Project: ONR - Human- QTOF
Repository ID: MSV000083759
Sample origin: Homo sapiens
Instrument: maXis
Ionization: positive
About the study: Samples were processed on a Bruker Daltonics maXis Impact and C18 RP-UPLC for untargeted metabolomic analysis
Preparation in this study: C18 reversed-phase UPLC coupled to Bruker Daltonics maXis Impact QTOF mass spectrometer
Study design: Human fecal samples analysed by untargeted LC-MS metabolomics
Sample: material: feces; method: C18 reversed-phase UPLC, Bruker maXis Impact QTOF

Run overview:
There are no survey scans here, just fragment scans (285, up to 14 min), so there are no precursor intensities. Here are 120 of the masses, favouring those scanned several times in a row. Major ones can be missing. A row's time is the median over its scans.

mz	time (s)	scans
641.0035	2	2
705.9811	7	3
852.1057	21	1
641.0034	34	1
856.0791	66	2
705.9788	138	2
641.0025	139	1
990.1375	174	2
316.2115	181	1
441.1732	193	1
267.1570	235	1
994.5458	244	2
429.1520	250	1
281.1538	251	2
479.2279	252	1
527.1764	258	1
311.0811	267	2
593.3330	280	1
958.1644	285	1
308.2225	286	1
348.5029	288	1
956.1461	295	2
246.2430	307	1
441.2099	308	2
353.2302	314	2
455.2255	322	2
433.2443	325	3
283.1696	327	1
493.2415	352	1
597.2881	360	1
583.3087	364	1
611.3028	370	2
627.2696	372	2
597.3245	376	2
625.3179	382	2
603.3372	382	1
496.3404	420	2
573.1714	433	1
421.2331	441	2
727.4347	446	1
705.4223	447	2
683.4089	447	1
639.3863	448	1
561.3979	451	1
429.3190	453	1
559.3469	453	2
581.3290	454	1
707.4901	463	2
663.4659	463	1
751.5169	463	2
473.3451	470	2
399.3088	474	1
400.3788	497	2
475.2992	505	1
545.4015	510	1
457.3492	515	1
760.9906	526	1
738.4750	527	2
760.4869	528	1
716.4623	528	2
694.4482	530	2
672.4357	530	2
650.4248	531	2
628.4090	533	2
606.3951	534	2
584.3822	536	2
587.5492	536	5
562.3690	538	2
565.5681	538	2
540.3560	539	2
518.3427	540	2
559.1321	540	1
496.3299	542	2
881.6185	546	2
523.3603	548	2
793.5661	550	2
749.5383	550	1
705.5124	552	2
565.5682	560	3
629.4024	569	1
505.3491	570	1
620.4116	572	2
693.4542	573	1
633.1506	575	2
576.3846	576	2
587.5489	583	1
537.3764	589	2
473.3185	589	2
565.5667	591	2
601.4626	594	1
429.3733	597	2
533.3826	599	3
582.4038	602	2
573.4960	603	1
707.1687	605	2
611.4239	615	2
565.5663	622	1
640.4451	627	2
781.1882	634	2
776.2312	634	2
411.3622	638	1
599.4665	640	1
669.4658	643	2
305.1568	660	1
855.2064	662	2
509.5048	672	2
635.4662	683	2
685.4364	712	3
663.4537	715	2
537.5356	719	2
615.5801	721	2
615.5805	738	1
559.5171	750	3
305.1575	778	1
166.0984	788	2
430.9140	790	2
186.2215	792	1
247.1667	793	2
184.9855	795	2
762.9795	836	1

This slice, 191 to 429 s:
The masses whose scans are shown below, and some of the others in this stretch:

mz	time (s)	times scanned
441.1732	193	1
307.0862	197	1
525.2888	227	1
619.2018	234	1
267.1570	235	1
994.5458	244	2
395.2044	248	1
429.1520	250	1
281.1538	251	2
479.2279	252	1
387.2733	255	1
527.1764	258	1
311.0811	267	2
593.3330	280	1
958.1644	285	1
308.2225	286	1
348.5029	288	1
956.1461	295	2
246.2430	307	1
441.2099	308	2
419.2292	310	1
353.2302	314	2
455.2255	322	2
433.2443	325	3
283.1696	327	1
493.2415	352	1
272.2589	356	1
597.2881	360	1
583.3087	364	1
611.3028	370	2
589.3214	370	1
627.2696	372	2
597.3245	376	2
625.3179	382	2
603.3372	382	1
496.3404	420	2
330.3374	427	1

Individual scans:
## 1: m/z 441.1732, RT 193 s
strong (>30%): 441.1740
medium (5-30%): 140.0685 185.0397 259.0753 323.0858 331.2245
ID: Ion formula C19H30NaO10+; adduct and structure open. This scan alone may not settle the call.

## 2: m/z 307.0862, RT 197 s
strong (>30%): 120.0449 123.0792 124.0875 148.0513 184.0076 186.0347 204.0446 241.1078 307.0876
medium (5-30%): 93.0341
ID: [M+H]+ of C13H14N4O3S, probably Cc1cc(C)nc(NS(=O)(=O)c2ccc(NC=O)cc2)n1. (p = 0.72). Likely class: Benzene and substituted derivatives.
Structure candidates for C13H14N4O3S [M+H]+, most likely first: 72% Cc1cc(C)nc(NS(=O)(=O)c2ccc(NC=O)cc2)n1; 28% not listed
Peak assignments: 93.0341: C6H5O+; 120.0449: C7H6NO+ from *c1ccc(NC=O)cc1; 124.0875: C6H10N3+ from *Nc1nc(C)cc(C)n1; 148.0513: C7H6N3O+ (C6H9NO2S lost); 184.0076: C7H6NO3S+ from *S(=O)(=O)c1ccc(NC=O)cc1; 204.0446: C6H10N3O3S+ (C7H5N lost); 241.1078: C13H13N4O+ (H2O2S lost); 307.0876: C13H15N4O3S+ precursor

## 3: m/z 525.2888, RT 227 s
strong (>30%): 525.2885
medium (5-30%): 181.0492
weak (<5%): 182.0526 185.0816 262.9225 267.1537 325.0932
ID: [M+Na]+ of C22H46O12, probably undecaethylene glycol, OCCOCCOCCOCCOCCOCCOCCOCCOCCOCCOCCO. (p = 0.89). Likely class: Organooxygen compounds. This ion alone may not settle the call.
Peak assignments: 181.0492: C9H9O4+; 185.0816: C9H13O4+; 525.2885: C22H46NaO12+ precursor

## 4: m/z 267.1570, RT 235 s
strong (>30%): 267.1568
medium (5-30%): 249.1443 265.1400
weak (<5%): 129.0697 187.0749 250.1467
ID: Tentatively Brassylic acid, O=C(O)CCCCCCCCCCCC(=O)O or a related isomer (C13H24O4, [M+Na]+). (p = 0.54).
Structure candidates for C13H24O4 [M+Na]+, most likely first: 40% Brassylic acid, O=C(O)CCCCCCCCCCCC(=O)O; 3% 7-Megastigmene-3,5,6,9-tetraol, CC(O)C=CC1(O)C(C)(C)CC(O)CC1(C)O; 57% not listed
Peak assignments: 129.0697: C10H9+; 249.1443: C13H22NaO3+ (H2O lost); 267.1568: C13H24NaO4+ precursor

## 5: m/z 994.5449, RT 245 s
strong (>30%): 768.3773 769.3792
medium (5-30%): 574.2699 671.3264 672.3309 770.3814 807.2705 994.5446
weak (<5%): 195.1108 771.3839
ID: Tentative composition C46H76N9O15+. (p = 0.66)

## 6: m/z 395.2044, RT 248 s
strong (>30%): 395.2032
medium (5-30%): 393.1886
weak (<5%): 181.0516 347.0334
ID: Ion formula C19H32NaO7+; adduct and structure open. This ion alone may not settle the call.

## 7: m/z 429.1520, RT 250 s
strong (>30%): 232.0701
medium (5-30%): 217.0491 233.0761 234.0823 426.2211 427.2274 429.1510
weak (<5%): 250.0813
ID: Tentatively COc1cc(C(O)C(CO)Oc2c(OC)cc(C=CCO)cc2OC)ccc1O (C21H26O8, [M+Na]+). (p = 0.58).
Structure candidates for C21H26O8 [M+Na]+, most likely first: 58% COc1cc(C(O)C(CO)Oc2c(OC)cc(C=CCO)cc2OC)ccc1O; 4% COc1ccc(C(O)C(CO)Oc2c(OC)cc(C=CCO)cc2OC)cc1O; 38% not listed
Peak assignments: 217.0491: C12H9O4+; 232.0701: C11H13NaO4+•; 429.1510: C21H26NaO8+ precursor

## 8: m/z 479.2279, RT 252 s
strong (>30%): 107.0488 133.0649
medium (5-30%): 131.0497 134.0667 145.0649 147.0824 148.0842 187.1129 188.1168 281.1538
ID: Tentatively OCC1OC(OC(CCc2ccc(O)cc2)CC(O)CCc2ccc(O)cc2)C(O)C(O)C1O or a related isomer (C25H34O9, [M+H]+). (p = 0.60).
Peak assignments: 107.0488: C7H7O+; 131.0497: C9H7O+; 133.0649: C9H9O+; 145.0649: C10H9O+; 187.1129: C13H15O+; 281.1538: C19H21O2+ (C6H14O7 lost)

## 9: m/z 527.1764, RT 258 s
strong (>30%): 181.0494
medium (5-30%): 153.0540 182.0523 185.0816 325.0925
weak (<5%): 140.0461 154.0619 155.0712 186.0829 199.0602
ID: Tentatively COc1cc(C(=O)OCC2OC(Oc3cc(OC)c(OC)c(OC)c3)C(O)C(O)C2O)cc(OC)c1O or a related isomer (C24H30O13, [M+H]+). (p = 0.53).
Structure candidates for C24H30O13 [M+H]+, most likely first: 12% COc1cc(C(=O)OCC2OC(Oc3cc(OC)c(OC)c(OC)c3)C(O)C(O)C2O)cc(OC)c1O; 4% COc1cc(OC)c(OC2OC(COC(=O)c3cc(OC)c(O)c(OC)c3)C(O)C(O)C2O)c(OC)c1 (in silico); 84% not listed
Peak assignments: 153.0540: C8H9O3+; 181.0494: C9H9O4+; 185.0816: C9H13O4+; 325.0925: C15H17O8+

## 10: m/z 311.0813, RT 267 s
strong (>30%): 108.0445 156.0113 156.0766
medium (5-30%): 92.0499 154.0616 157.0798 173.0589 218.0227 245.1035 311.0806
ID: [M+H]+ of C12H14N4O4S, probably Sulfadimethoxine, COc1cc(NS(=O)(=O)c2ccc(N)cc2)nc(OC)n1. (p = 0.79). Likely class: Benzene and substituted derivatives.
Structure candidates for C12H14N4O4S [M+H]+, most likely first: 79% Sulfadimethoxine, COc1cc(NS(=O)(=O)c2ccc(N)cc2)nc(OC)n1; 9% sulphamoprine, COc1cc(OC)nc(NS(=O)(=O)c2ccc(N)cc2)n1; 5% Sulfadoxine, COc1ncnc(NS(=O)(=O)c2ccc(N)cc2)c1OC; 7% not listed
Peak assignments: 92.0499: C6H6N+ from *c1ccc(N)cc1; 108.0445: C6H6NO+; 154.0616: C6H8N3O2+ from *Nc1cc(OC)nc(OC)n1; 156.0113: C6H6NO2S+ from *S(=O)(=O)c1ccc(N)cc1; 156.0766: C6H10N3O2+ from *Nc1cc(OC)nc(OC)n1; 218.0227: C6H8N3O4S+ from *S(=O)(=O)Nc1cc(OC)nc(OC)n1; 245.1035: C12H13N4O2+ (H2O2S lost); 311.0806: C12H15N4O4S+ precursor

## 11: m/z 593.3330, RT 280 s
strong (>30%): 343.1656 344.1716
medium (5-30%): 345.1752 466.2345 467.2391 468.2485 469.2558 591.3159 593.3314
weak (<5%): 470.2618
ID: C33H45N4O6+; most likely C33H44N4O6 as [M+H]+. No structure assigned. (p = 0.88).
Structure candidates for C33H44N4O6 [M+H]+, most likely first: 12% CCC1=C(C)C(=O)NC1CC1=NC(=Cc2[nH]c(CC3NC(=O)C(CC)C3C)c(C)c2CCC(=O)O)C(CCC(=O)O)=C1C (in silico); 4% CCC=C(C)C(Cc1[nH]c(C=C2N=C(CC3NC(=O)C(C)=C3CC)C(C)=C2CCC(=O)O)c(CCC(=O)O)c1C)NC=O; 84% not listed
Peak assignments: 343.1656: C19H23N2O4+; 468.2485: C26H34N3O5+ (C7H11NO lost); 469.2558: C28H37O6+ (C5H8N4 lost); 593.3314: C33H45N4O6+ precursor

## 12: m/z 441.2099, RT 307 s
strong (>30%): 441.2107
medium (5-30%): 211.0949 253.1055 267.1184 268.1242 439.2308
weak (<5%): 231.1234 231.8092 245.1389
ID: Tentative composition C20H34NaO9+.
Peak assignments: 231.1234: C11H19O5+; 245.1389: C12H21O5+ (C8H13NaO4 lost); 267.1184: C12H20NaO5+ (C8H14O4 lost); 441.2107: C20H34NaO9+ precursor

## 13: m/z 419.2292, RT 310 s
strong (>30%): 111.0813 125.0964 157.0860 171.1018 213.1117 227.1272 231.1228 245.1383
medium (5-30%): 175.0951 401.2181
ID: Tentative composition C20H35O9+.
Peak assignments: 111.0813: C7H11O+; 125.0964: C8H13O+; 157.0860: C8H13O3+; 171.1018: C9H15O3+; 213.1117: C11H17O4+; 227.1272: C12H19O4+ (C8H16O5 lost); 231.1228: C11H19O5+ (C9H16O4 lost); 245.1383: C12H21O5+ (C8H14O4 lost); 401.2181: C20H33O8+ (H2O lost)

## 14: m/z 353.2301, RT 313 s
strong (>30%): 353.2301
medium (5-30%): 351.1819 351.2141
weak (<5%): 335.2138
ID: Tentative composition C18H34NaO5+. This scan alone may not settle the call.

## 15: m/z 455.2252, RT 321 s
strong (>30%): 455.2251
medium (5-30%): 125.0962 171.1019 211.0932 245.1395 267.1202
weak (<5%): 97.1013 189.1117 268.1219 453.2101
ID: Tentative composition C21H36NaO9+.
Peak assignments: 97.1013: C7H13+; 125.0962: C8H13O+; 171.1019: C9H15O3+; 189.1117: C9H17O4+; 211.0932: C9H16NaO4+; 245.1395: C12H21O5+; 267.1202: C12H20NaO5+ (C9H16O4 lost); 455.2251: C21H36NaO9+ precursor

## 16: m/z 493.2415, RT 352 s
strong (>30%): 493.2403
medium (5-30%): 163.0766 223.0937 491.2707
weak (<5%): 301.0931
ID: C24H38NaO9+; most likely C24H38O9 as [M+Na]+. No structure assigned. This ion alone may not settle the call. (p = 0.73).
Peak assignments: 163.0766: C10H11O2+; 223.0937: C10H16NaO4+; 301.0931: C13H17O8+ (C11H21NaO lost); 493.2403: C24H38NaO9+ precursor

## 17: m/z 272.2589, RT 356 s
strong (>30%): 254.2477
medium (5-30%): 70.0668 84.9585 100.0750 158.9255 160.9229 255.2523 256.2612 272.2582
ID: Tentative composition C16H34NO2+. This ion alone may not settle the call. (p = 0.64).
Peak assignments: 100.0750: C5H10NO+ (C11H24O lost); 254.2477: C16H32NO+ (H2O lost); 272.2582: C16H34NO2+ precursor

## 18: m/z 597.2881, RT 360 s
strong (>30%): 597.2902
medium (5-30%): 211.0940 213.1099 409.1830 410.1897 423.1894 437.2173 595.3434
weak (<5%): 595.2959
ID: Tentative composition C28H46NaO12+. (p = 0.65).
Structure candidates for C28H46O12 [M+Na]+, most likely first: 19% COCC1OC(OCCc2ccc(OC)c(OC)c2)C(OC)C(OC2OC(C)C(OC)C(OC)C2OC)C1OC; 81% not listed
Peak assignments: 211.0940: C9H16NaO4+; 213.1099: C9H18NaO4+; 410.1897: C19H31NaO8+•; 423.1894: C18H31O11+ (C10H15NaO lost); 597.2902: C28H46NaO12+ precursor

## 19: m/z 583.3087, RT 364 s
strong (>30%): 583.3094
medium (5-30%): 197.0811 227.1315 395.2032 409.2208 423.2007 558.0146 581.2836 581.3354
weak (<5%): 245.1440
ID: Tentative composition C28H48NaO11+. This ion alone may not settle the call.

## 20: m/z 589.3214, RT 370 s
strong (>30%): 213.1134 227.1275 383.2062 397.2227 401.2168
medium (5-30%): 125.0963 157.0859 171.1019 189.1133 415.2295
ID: Tentative composition C29H49O12+.
Peak assignments: 125.0963: C8H13O+; 157.0859: C8H13O3+; 171.1019: C9H15O3+; 189.1133: C9H17O4+; 213.1134: C11H17O4+; 227.1275: C12H19O4+; 383.2062: C20H31O7+; 397.2227: C21H33O7+ (C8H16O5 lost); 401.2168: C20H33O8+ (C9H16O4 lost)

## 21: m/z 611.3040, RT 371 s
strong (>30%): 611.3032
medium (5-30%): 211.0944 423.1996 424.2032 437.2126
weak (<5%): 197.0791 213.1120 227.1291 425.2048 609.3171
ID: Tentative composition C29H48NaO12+.
Peak assignments: 197.0791: C8H14NaO4+; 211.0944: C9H16NaO4+; 213.1120: C11H17O4+; 227.1291: C12H19O4+; 437.2126: C21H34NaO8+ (C8H14O4 lost); 611.3032: C29H48NaO12+ precursor

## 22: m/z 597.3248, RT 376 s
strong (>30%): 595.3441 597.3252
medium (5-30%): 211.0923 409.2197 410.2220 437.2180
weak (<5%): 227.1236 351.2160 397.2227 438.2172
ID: Ion formula C29H50NaO11+; adduct and structure open. This ion alone may not settle the call.

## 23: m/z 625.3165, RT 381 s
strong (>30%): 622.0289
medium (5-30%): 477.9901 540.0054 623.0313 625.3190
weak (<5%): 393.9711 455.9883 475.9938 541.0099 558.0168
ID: Tentative composition C30H50NaO12+. This scan alone may not settle the call. Much of the strong signal is not assigned to this ion.

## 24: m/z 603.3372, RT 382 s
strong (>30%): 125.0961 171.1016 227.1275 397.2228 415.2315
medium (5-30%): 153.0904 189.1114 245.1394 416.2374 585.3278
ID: Tentative composition C30H51O12+.
Peak assignments: 125.0961: C8H13O+; 153.0904: C9H13O2+; 171.1016: C9H15O3+; 189.1114: C9H17O4+; 227.1275: C12H19O4+; 245.1394: C12H21O5+; 397.2228: C21H33O7+; 415.2315: C21H35O8+ (C9H16O4 lost); 585.3278: C30H49O11+ (H2O lost)

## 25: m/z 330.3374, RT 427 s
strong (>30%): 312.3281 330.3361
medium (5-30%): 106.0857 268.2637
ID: C20H44NO2+; most likely C20H43NO2 as [M+H]+. No structure assigned. (p = 0.72).
Peak assignments: 106.0857: C4H12NO2+; 268.2637: C17H34NO+; 312.3281: C20H42NO+ (H2O lost); 330.3361: C20H44NO2+ precursor

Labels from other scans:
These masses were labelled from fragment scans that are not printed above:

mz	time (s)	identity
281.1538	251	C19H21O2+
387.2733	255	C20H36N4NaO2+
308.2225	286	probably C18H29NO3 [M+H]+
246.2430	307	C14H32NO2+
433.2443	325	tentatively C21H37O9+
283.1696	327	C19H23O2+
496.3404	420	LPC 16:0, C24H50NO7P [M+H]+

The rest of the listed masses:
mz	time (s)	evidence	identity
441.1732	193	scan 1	probably C19H30NaO10+
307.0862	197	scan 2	likely Cc1cc(C)nc(NS(=O)(=O)c2ccc(NC=O)cc2)n1, C13H14N4O3S [M+H]+
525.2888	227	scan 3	likely undecaethylene glycol, C22H46O12 [M+Na]+, usually a lab contaminant
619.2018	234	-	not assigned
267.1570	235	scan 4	tentatively Brassylic acid or an isomer, C13H24O4 [M+Na]+, usually a lab contaminant
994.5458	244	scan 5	tentatively C46H76N9O15+
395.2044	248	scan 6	probably C19H32NaO7+
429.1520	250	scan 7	tentatively COc1cc(C(O)C(CO)Oc2c(OC)cc(C=CCO)cc2OC)ccc1O, C21H26O8 [M+Na]+
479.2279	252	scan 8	tentatively OCC1OC(OC(CCc2ccc(O)cc2)CC(O)CCc2ccc(O)cc2)C(O)C(O)C1O or an isomer, C25H34O9 [M+H]+
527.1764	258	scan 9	tentatively COc1cc(C(=O)OCC2OC(Oc3cc(OC)c(OC)c(OC)c3)C(O)C(O)C2O)cc(OC)c1O or an isomer, C24H30O13 [M+H]+
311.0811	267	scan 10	likely Sulfadimethoxine, C12H14N4O4S [M+H]+, often an added standard
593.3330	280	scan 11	probably C33H44N4O6 [M+H]+
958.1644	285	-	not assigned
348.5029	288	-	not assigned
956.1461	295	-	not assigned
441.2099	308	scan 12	tentatively C20H34NaO9+
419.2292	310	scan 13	tentatively C20H35O9+
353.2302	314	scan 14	tentatively C18H34NaO5+
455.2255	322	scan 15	tentatively C21H36NaO9+
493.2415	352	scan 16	probably C24H38O9 [M+Na]+
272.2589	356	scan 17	tentatively C16H34NO2+
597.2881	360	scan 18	tentatively C28H46NaO12+
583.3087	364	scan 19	tentatively C28H48NaO11+
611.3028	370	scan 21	tentatively C29H48NaO12+
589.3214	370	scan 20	tentatively C29H49O12+
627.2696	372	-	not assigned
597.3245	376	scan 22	probably C29H50NaO11+
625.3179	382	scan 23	tentatively C30H50NaO12+ (the spectrum may be mixed)
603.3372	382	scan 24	tentatively C30H51O12+
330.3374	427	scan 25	probably C20H43NO2 [M+H]+